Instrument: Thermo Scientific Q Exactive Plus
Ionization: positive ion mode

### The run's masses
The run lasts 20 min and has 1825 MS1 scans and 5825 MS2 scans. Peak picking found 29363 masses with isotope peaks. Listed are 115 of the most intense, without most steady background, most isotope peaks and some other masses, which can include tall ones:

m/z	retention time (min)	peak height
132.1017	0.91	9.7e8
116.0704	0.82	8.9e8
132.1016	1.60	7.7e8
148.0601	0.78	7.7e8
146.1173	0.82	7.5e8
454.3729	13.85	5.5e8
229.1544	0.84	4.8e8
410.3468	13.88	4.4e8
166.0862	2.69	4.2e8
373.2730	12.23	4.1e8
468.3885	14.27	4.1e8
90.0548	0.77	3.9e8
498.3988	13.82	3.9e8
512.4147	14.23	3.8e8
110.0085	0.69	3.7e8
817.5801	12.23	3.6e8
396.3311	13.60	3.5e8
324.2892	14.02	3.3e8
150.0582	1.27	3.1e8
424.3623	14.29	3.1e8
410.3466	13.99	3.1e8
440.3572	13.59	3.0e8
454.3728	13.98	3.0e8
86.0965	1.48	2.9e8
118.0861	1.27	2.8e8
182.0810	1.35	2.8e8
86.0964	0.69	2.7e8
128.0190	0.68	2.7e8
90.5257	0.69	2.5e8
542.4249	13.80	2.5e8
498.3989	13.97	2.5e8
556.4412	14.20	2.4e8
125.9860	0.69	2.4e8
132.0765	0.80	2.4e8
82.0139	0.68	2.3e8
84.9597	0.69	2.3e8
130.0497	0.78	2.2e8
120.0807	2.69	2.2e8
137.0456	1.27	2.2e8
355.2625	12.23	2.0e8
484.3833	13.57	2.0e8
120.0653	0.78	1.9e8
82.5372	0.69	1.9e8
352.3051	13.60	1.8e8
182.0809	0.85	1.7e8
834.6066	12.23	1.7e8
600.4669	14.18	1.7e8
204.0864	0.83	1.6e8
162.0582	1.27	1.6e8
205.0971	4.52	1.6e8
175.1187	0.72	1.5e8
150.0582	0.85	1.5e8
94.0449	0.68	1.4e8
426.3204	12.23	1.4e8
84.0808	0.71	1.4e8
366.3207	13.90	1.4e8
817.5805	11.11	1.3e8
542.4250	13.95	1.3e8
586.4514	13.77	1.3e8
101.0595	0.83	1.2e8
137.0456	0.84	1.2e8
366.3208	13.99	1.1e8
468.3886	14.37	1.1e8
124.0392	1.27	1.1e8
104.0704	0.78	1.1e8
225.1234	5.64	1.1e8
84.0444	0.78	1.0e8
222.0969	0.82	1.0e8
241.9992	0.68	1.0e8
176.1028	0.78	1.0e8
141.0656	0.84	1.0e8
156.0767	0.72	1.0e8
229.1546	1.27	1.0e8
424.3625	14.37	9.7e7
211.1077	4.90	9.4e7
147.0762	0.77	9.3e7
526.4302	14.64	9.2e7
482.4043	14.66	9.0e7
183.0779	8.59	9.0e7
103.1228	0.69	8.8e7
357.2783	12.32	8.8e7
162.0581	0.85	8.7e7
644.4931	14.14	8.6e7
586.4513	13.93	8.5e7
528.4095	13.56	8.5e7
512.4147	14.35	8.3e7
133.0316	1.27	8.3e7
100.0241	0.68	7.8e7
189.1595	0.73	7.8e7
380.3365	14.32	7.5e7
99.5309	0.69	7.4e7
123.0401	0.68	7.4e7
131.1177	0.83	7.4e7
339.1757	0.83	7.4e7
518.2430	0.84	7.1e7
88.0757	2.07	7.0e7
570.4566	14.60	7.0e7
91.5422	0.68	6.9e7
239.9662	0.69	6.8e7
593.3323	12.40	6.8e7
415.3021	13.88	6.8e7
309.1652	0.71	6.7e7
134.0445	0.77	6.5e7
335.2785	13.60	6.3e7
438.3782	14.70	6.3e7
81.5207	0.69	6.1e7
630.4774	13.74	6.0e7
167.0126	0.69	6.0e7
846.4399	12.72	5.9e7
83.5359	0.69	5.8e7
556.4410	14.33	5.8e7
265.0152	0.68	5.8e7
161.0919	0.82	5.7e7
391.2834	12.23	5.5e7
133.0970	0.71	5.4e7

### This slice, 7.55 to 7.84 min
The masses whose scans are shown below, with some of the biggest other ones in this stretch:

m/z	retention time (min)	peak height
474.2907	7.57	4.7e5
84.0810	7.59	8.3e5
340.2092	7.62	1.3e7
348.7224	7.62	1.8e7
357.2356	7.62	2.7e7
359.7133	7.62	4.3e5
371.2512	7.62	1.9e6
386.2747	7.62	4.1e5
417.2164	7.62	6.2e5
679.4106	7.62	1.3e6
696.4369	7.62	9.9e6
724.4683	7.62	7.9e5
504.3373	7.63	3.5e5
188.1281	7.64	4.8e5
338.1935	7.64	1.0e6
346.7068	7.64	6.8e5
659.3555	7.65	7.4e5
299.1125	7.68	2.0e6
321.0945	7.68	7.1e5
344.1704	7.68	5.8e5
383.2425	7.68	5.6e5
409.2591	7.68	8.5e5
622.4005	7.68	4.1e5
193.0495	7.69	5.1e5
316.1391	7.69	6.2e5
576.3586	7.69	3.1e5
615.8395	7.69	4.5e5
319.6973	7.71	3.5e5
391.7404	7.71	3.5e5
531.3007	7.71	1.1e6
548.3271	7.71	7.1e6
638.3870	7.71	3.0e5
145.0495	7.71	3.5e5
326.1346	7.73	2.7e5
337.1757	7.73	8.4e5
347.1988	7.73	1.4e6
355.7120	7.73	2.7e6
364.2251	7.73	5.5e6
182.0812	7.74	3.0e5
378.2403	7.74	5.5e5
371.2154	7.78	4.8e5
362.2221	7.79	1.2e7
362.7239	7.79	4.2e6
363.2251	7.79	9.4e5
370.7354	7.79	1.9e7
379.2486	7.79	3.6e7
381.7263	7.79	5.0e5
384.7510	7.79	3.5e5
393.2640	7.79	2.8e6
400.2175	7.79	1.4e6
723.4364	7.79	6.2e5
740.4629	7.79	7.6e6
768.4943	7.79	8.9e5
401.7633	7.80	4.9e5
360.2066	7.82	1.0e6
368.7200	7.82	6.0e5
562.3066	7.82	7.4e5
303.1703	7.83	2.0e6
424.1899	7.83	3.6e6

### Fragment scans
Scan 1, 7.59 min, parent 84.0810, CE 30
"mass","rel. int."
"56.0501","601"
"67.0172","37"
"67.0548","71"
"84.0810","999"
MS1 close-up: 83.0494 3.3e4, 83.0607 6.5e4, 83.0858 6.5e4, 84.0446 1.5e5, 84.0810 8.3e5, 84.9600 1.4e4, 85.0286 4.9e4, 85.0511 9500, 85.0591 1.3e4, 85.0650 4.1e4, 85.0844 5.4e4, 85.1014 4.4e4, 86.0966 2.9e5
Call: Likely formula C5H9N ([M+H]+, ion C5H10N+). Estimated probability 0.86.
Structure candidates, most likely first: Pentanenitrile, CCCCC#N as [M+H]+ 0.08; Prolinol, OCC1CCCN1 as [M+H-H2O]+ 0.03; other 0.89

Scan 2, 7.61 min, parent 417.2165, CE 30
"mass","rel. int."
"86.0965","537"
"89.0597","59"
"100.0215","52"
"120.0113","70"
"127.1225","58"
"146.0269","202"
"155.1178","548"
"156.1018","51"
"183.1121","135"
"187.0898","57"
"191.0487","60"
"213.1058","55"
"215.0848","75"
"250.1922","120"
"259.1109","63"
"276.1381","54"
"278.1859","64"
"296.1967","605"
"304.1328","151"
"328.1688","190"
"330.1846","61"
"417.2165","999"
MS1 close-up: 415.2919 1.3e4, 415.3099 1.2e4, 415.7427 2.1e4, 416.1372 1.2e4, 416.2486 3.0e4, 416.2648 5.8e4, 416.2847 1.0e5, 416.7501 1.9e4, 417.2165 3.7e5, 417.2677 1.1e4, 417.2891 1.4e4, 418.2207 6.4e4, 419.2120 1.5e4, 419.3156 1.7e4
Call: The ion is C18H33N4O5S+. Estimated probability 0.99.

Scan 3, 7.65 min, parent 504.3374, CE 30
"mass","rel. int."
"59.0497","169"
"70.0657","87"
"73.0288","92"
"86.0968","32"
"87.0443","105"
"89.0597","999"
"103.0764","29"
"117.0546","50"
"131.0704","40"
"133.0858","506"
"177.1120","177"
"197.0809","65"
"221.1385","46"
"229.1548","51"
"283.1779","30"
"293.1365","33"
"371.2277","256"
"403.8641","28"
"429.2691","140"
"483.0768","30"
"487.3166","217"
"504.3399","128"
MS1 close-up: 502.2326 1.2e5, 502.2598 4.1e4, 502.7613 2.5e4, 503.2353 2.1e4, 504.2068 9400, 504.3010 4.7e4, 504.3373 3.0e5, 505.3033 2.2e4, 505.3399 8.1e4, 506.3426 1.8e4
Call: Likely formula C22H46O11 ([M+NH4]+, ion C22H50NO11+). Estimated probability 0.94. Class: Organooxygen compounds.
Structure candidates for C22H46O11 [M+NH4]+, most likely first: CC(CO)OCC(C)OCCOCCOCCOCCOCCOCCOCCOCCO (in silico) 0.11; CC(O)COC(C)COCCOCCOCCOCCOCCOCCOCCOCCO (in silico) 0.06; other 0.83

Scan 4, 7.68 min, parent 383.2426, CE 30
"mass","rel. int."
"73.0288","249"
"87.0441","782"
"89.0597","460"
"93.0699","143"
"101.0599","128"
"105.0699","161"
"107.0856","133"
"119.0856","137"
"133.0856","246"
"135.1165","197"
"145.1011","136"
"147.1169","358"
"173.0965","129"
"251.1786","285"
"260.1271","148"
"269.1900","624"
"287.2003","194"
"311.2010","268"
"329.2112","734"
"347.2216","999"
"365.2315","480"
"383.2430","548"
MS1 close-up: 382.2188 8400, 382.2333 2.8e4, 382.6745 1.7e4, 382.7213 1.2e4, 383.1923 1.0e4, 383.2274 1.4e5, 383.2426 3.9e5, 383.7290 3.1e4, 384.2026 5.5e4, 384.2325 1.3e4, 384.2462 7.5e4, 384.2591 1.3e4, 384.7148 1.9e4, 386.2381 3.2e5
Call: Fragments: 347.2216 C21H31O4+, 87.0441 C4H7O2+. The ion is C21H35O6+. Estimated probability 0.98.

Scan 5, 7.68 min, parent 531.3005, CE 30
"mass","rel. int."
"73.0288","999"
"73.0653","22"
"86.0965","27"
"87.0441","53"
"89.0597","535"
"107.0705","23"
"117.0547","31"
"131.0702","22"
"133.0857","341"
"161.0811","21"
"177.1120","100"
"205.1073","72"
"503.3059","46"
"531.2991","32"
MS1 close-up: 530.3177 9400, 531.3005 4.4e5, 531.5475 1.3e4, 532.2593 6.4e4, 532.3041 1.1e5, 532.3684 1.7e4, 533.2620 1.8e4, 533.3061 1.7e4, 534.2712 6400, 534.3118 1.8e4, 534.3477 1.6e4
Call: Assigned ions: 503.3059 C22H47O12+, 205.1073 C9H17O5+, 177.1120 C8H17O4+, 89.0597 C4H9O2+, 87.0441 C4H7O2+, 73.0288 C3H5O2+. Ion formula probably C23H47O13+. Estimated probability 0.70.
Structure candidates for C23H46O13 [M+H]+, most likely first: O=C(O)CCOCCOCCOCCOCCOCCOCCOCCOCCOCCOCCO 0.11; O=COCCOCCOCCOCCOCCOCCOCCOCCOCCOCCOCCO (in silico) 0.07; COC(=O)COCCOCCOCCOCCOCCOCCOCCOCCOCCOCCO 0.06; other 0.76

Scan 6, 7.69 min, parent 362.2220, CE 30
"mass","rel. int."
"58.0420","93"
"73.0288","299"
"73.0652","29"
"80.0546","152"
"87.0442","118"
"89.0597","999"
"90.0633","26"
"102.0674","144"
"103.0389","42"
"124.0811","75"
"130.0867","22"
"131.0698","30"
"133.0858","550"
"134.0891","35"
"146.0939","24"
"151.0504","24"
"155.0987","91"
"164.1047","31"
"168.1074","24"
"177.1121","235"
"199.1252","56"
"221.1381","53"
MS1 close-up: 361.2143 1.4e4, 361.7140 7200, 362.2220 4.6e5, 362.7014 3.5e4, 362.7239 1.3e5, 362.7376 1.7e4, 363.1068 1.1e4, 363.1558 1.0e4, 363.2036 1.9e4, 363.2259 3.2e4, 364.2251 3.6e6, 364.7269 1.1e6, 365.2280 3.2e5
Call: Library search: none. No confident formula. Fragments with one fitting formula: 89.0597 C4H9O2+, 87.0442 C4H7O2+, 73.0288 C3H5O2+. Possible markers: 89.0597 (polyethylene glycol unit).

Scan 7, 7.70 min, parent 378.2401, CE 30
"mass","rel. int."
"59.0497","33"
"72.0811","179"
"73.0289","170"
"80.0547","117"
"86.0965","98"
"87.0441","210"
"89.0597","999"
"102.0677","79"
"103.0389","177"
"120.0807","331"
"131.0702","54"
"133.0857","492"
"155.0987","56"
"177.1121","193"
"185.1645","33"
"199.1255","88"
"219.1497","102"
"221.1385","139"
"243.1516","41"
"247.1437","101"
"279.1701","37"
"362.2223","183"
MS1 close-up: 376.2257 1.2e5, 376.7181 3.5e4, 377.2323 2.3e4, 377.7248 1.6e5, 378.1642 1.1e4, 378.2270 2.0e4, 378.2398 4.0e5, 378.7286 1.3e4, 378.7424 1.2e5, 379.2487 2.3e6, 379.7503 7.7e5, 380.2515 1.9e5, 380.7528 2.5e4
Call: Tentatively Val-Leu-Phe, CC(C)CC(NC(=O)C(N)C(C)C)C(=O)NC(Cc1ccccc1)C(=O)O or a related isomer (C20H31N3O4, [M+H]+). Estimated probability 0.50. Class: Polypeptides.

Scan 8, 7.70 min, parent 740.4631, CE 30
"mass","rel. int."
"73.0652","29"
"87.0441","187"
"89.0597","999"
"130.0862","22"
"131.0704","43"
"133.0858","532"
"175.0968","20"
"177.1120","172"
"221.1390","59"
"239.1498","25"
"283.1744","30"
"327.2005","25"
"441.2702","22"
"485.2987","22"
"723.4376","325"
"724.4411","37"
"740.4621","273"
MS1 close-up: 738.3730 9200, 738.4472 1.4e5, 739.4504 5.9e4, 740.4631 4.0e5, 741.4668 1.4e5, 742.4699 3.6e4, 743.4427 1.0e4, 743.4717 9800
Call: Likely HO-PEG16-OH, OCCOCCOCCOCCOCCOCCOCCOCCOCCOCCOCCOCCOCCOCCOCCOCCO (C32H66O17, [M+NH4]+). Estimated probability 0.82. Class: Organooxygen compounds.
Structure candidates for C32H66O17 [M+NH4]+, most likely first: HO-PEG16-OH, OCCOCCOCCOCCOCCOCCOCCOCCOCCOCCOCCOCCOCCOCCOCCOCCO 0.82; other 0.18

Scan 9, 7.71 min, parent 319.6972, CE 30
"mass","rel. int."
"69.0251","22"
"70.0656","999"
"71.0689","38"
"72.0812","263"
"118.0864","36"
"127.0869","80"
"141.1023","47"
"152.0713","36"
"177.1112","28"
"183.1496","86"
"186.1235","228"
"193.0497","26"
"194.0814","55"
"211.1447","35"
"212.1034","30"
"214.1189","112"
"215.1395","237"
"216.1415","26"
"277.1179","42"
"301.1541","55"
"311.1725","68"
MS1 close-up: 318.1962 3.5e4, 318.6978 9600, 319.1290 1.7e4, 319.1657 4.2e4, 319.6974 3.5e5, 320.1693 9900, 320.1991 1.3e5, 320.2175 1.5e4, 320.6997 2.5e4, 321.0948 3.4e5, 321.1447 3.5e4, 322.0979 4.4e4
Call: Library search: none. No confident formula. Fragments with one fitting formula: 72.0812 C4H10N+, 70.0656 C4H8N+. Possible markers: 70.0656 (proline immonium).

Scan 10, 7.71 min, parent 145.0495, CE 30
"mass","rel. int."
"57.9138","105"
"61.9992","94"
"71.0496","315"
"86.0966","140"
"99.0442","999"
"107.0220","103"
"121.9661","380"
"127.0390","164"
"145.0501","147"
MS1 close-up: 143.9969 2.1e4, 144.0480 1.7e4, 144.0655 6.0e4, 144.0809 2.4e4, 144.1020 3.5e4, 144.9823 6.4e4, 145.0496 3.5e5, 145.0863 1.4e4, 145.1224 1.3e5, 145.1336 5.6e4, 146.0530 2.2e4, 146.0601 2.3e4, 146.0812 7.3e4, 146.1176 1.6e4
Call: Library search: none. No confident formula. Precursor loses H2O to 127.0390, CH2O2 to 99.0442, C2H2O3 to 71.0496. Fragments with one fitting formula: 127.0390 C6H7O3+, 99.0442 C5H7O2+, 71.0496 C4H7O+.

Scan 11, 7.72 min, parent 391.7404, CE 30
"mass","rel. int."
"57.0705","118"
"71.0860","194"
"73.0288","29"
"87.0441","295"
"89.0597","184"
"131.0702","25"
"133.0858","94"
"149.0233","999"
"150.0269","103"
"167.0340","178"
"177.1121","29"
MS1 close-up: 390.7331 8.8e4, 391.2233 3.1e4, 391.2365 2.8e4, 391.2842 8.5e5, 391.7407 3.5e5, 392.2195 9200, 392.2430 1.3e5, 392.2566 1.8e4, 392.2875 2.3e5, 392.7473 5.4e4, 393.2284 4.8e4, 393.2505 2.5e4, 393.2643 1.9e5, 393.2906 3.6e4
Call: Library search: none. No confident formula. Fragments with one fitting formula: 89.0597 C4H9O2+, 87.0441 C4H7O2+, 71.0860 C5H11+, 57.0705 C4H9+. Possible markers: 89.0597 (polyethylene glycol unit). The spectrum may be mixed.

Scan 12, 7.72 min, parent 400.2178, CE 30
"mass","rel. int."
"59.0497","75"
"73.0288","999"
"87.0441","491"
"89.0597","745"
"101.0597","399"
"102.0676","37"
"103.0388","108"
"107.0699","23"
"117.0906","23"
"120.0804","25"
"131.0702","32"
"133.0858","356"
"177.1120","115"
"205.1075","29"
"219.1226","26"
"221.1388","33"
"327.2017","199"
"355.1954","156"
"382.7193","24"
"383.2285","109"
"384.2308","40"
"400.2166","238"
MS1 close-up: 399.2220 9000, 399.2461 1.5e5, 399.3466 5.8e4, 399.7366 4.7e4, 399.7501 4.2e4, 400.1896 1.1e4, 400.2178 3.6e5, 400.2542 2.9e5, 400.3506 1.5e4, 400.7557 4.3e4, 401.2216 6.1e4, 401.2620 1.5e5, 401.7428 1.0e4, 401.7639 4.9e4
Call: Ion formula probably C16H34NO10+. Estimated probability 0.51. The spectrum may be mixed.
Structure candidates for C16H30O10 [M+NH4]+, most likely first: O=C(O)CCOCCOCCOCCOCCOCCOCCC(=O)O 0.24; O=COCCOCCOCCOCCOCCOCCOCCOC=O (in silico) 0.04; other 0.72

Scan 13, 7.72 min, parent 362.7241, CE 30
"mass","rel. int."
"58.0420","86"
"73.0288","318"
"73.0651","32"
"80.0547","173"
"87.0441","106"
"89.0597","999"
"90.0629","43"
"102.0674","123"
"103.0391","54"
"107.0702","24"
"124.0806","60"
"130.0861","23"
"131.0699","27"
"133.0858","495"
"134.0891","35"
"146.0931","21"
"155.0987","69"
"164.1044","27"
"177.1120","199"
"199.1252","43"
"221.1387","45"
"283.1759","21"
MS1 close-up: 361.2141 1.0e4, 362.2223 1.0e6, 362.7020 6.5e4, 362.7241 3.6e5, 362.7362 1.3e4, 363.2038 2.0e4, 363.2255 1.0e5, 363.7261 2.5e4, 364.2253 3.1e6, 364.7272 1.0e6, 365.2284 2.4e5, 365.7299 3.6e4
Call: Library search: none. No confident formula. Fragments with one fitting formula: 103.0391 C4H7O3+, 89.0597 C4H9O2+, 87.0441 C4H7O2+, 73.0288 C3H5O2+. Possible markers: 89.0597 (polyethylene glycol unit). The spectrum may be mixed.

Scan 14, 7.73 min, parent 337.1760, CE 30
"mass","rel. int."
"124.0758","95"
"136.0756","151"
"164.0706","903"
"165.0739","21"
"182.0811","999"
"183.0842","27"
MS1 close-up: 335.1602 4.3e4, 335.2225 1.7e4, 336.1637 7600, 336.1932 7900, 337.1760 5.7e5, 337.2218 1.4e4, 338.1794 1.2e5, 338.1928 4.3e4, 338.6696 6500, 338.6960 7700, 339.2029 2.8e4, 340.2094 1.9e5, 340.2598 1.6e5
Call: Likely formula C17H24N2O5 ([M+H]+, ion C17H25N2O5+). This scan alone may not settle the call. Estimated probability 0.76.

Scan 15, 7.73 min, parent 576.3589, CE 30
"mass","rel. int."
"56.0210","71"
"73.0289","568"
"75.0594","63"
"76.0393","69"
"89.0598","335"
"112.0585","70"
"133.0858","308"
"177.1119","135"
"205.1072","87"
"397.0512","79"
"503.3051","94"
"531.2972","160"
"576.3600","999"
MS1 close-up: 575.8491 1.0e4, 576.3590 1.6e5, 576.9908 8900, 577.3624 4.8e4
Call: Peaks explained: 503.3051 C22H47O12+, 205.1072 C9H17O5+, 177.1119 C8H17O4+, 89.0598 C4H9O2+, 73.0289 C3H5O2+. Ion formula probably C25H54NO13+. Estimated probability 0.73.
Structure candidates for C25H50O13 [M+NH4]+, most likely first: CCOC(=O)CCOCCOCCOCCOCCOCCOCCOCCOCCOCCOCCO 0.24; OCCOCCOCCOCCOCCOCCOCCOCCOCCOCCOCCOCC1CO1 0.17; other 0.59

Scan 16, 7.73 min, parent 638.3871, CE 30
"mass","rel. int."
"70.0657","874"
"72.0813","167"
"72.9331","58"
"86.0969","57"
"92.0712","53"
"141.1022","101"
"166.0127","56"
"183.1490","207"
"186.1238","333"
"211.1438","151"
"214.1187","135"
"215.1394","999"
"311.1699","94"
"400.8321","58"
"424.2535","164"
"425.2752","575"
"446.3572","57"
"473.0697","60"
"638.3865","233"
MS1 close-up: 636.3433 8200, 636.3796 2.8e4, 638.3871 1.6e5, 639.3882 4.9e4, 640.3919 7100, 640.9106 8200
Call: Likely formula C30H51N7O8 ([M+H]+, ion C30H52N7O8+). Estimated probability 0.88. Class: Polypeptides.

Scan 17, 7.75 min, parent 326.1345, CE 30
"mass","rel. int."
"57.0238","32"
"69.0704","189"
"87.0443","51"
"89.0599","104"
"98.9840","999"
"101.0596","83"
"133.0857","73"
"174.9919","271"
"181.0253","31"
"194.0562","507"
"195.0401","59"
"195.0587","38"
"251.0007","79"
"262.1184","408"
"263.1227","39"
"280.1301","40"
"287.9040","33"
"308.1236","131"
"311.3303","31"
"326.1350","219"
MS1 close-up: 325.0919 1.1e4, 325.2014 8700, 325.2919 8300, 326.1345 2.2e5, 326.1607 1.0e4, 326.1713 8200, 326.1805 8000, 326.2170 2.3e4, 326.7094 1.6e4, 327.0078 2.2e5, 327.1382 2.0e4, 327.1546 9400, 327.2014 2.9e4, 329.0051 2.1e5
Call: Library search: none. No confident formula. Precursor loses H2O to 308.1236, CH2O2 + H2O to 262.1184. Fragments with one fitting formula: 101.0596 C5H9O2+, 89.0599 C4H9O2+, 87.0443 C4H7O2+, 69.0704 C5H9+.

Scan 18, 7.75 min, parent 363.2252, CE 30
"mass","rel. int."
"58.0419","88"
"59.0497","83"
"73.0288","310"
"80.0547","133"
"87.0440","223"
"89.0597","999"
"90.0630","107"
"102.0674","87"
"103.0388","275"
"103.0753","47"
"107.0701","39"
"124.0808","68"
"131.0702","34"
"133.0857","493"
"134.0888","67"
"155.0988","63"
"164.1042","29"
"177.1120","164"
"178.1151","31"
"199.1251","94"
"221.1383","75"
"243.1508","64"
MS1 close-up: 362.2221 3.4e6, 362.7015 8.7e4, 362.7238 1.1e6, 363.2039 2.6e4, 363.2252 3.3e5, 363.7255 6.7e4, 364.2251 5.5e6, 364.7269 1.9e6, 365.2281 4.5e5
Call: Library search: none. No confident formula. Fragments with one fitting formula: 103.0388 C4H7O3+, 89.0597 C4H9O2+, 87.0440 C4H7O2+, 73.0288 C3H5O2+, 59.0497 C3H7O+. Possible markers: 89.0597 (polyethylene glycol unit). The spectrum may be mixed.

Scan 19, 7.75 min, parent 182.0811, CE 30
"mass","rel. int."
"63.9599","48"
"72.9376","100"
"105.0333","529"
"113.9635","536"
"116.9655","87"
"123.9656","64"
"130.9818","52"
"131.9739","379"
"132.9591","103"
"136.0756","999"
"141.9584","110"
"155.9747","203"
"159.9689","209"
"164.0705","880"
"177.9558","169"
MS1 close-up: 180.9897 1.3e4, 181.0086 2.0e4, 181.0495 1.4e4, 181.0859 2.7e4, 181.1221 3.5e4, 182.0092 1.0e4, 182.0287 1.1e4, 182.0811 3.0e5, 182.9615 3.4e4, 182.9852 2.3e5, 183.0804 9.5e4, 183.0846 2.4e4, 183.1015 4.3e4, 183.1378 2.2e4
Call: Appears at about the same time as scan 14, whose fragments include this mass, so it may be a piece formed before the scan. From this scan alone: Ion formula probably C9H12NO3+. Estimated probability 0.68.
Structure candidates for C9H11NO3 [M+H]+, most likely first: Tyrosine, NC(Cc1ccc(O)cc1)C(=O)O 0.11; other 0.89

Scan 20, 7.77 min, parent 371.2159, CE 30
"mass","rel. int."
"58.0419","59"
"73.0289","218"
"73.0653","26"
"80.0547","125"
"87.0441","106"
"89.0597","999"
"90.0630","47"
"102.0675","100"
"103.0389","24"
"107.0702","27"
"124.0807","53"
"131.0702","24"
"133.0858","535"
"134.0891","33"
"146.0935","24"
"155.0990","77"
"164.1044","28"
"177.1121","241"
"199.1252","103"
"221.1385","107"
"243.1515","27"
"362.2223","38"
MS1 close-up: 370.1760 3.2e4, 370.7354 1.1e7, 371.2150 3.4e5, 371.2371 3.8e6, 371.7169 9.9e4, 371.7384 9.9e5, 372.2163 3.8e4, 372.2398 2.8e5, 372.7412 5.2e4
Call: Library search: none. No confident formula. Fragments with one fitting formula: 89.0597 C4H9O2+, 87.0441 C4H7O2+, 73.0289 C3H5O2+. Possible markers: 89.0597 (polyethylene glycol unit). The spectrum may be mixed.

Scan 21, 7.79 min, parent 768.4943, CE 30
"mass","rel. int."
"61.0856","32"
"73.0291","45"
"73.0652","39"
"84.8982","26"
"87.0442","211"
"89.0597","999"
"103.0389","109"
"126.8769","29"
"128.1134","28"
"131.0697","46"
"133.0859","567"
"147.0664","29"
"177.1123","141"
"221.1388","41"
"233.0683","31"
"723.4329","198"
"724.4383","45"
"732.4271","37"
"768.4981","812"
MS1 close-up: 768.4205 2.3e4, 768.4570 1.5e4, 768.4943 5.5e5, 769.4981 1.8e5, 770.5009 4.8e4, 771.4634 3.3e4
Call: Likely formula C34H70O17 ([M+NH4]+, ion C34H74NO17+). Estimated probability 0.80. Class: Organooxygen compounds.
Structure candidates for C34H70O17 [M+NH4]+, most likely first: CCOCCOCCOCCOCCOCCOCCOCCOCCOCCOCCOCCOCCOCCOCCOCCOCCO (in silico) 0.14; other 0.86

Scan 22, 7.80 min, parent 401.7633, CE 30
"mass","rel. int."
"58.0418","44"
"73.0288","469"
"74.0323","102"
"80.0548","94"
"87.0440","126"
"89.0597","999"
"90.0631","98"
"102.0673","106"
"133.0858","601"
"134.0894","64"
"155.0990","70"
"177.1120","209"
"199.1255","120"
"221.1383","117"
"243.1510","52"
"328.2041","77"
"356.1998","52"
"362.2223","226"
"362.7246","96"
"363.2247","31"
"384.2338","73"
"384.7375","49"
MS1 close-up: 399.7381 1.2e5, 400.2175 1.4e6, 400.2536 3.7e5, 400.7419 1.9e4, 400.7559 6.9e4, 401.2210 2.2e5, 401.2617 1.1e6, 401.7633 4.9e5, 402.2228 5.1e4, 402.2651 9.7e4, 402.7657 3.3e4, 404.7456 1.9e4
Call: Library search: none. No confident formula. Fragments with one fitting formula: 89.0597 C4H9O2+, 87.0440 C4H7O2+, 73.0288 C3H5O2+. Possible markers: 89.0597 (polyethylene glycol unit). The spectrum may be mixed.

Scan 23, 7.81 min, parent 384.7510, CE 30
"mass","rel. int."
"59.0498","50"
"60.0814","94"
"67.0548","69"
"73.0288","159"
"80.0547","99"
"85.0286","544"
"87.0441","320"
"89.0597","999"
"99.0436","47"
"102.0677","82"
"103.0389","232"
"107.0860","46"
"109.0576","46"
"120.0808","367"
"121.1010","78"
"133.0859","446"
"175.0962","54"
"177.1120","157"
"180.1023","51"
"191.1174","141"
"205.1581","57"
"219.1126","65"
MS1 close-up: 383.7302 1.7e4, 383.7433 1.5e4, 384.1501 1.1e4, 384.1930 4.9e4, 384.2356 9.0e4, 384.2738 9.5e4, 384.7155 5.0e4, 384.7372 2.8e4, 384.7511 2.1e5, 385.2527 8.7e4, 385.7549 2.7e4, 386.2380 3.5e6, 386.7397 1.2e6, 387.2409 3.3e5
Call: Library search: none. No confident formula. Fragments with one fitting formula: 120.0808 C8H10N+, 103.0389 C4H7O3+, 89.0597 C4H9O2+, 87.0441 C4H7O2+, 85.0286 C4H5O2+. Possible markers: 120.0808 (phenylalanine immonium), 89.0597 (polyethylene glycol unit), 85.0286 (the acylcarnitine marker). The spectrum may be mixed.

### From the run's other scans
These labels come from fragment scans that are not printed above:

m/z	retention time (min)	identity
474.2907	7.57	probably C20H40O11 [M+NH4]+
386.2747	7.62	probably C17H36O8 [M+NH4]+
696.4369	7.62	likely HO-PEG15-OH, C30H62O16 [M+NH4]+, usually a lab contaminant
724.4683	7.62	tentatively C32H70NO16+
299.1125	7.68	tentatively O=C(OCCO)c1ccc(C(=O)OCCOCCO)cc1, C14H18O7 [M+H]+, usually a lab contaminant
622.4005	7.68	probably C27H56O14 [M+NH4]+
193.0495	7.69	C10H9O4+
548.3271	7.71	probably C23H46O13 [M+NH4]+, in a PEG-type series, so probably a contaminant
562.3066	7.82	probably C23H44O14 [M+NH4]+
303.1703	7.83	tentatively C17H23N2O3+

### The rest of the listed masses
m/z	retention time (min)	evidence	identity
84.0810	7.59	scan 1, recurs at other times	probably C5H9N [M+H]+ (perhaps background, or a peak's tail)
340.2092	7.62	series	likely an ethoxylated polymer, in a series with steps of C2H4O
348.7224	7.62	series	likely an ethoxylated polymer, in a series with steps of C2H4O
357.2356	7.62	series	likely an ethoxylated polymer, in a series with steps of C2H4O
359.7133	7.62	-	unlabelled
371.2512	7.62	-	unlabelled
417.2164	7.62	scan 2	C18H33N4O5S+
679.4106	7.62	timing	probably [M+H]+ of the molecule that gives 696.4369 (likely HO-PEG15-OH), usually a lab contaminant
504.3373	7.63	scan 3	probably C22H46O11 [M+NH4]+
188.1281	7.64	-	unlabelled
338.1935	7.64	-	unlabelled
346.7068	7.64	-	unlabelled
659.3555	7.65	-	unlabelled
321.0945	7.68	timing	probably [M+Na]+ of the molecule that gives 299.1125 (tentatively O=C(OCCO)c1ccc(C(=O)OCCOCCO)cc1), usually a lab contaminant
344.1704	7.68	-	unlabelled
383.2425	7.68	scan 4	C21H35O6+
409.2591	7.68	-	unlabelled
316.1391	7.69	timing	probably [M+NH4]+ of the molecule that gives 299.1125 (tentatively O=C(OCCO)c1ccc(C(=O)OCCOCCO)cc1), usually a lab contaminant
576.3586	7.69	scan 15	tentatively C25H54NO13+
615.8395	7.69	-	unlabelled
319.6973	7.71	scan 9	unlabelled
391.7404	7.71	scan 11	unlabelled
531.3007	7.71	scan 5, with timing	probably [M+H]+ of the molecule that gives 548.3271 (C23H46O13), in a PEG-type series, so probably a contaminant
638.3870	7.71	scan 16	probably C30H51N7O8 [M+H]+
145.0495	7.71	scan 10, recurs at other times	unlabelled (perhaps background, or a peak's tail)
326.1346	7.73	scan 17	unlabelled
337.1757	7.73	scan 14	probably C17H24N2O5 [M+H]+
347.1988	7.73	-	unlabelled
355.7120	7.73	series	likely an ethoxylated polymer, in a series with steps of C2H4O
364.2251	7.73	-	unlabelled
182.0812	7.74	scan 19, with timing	C9H12NO3+, probably an in-source fragment of the molecule that gives 337.1757 (C17H24N2O5)
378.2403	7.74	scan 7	tentatively Val-Leu-Phe or an isomer, C20H31N3O4 [M+H]+
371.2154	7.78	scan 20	unlabelled
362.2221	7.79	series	likely an ethoxylated polymer, in a series with steps of C2H4O
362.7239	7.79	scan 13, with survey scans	probably an isotope peak of 362.2221
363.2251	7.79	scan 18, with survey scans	probably an isotope peak of 362.2221
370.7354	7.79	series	likely an ethoxylated polymer, in a series with steps of C2H4O
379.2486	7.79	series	likely an ethoxylated polymer, in a series with steps of C2H4O
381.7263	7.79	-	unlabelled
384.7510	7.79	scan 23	unlabelled
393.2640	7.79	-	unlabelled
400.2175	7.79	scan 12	tentatively C16H34NO10+ (the spectrum may be mixed)
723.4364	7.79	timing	probably [M+H]+ of the molecule that gives 740.4629 (likely HO-PEG16-OH), usually a lab contaminant
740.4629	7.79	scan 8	likely HO-PEG16-OH, C32H66O17 [M+NH4]+, usually a lab contaminant
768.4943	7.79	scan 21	probably C34H70O17 [M+NH4]+
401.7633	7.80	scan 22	unlabelled
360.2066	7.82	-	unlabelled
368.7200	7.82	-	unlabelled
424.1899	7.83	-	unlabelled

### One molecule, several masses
- At 7.62 min, 2 masses probably come from one molecule, likely HO-PEG15-OH (C30H62O16), usually a lab contaminant: 696.4369 [M+NH4]+ and 679.4106 [M+H]+.
- At 7.68 min, 3 masses probably come from one molecule, tentatively O=C(OCCO)c1ccc(C(=O)OCCOCCO)cc1 (C14H18O7), usually a lab contaminant: 299.1125 [M+H]+, 321.0945 [M+Na]+ and 316.1391 [M+NH4]+.
- At 7.71 min, 2 masses probably come from one molecule, C23H46O13, in a PEG-type series, so probably a contaminant: 548.3271 [M+NH4]+ and 531.3007 [M+H]+.
- At 7.73 min, 2 masses probably come from one molecule, C17H24N2O5: 337.1757 [M+H]+ and 182.0812 fragment.
- At 7.79 min, 2 masses probably come from one molecule, likely HO-PEG16-OH (C32H66O17), usually a lab contaminant: 740.4629 [M+NH4]+ and 723.4364 [M+H]+.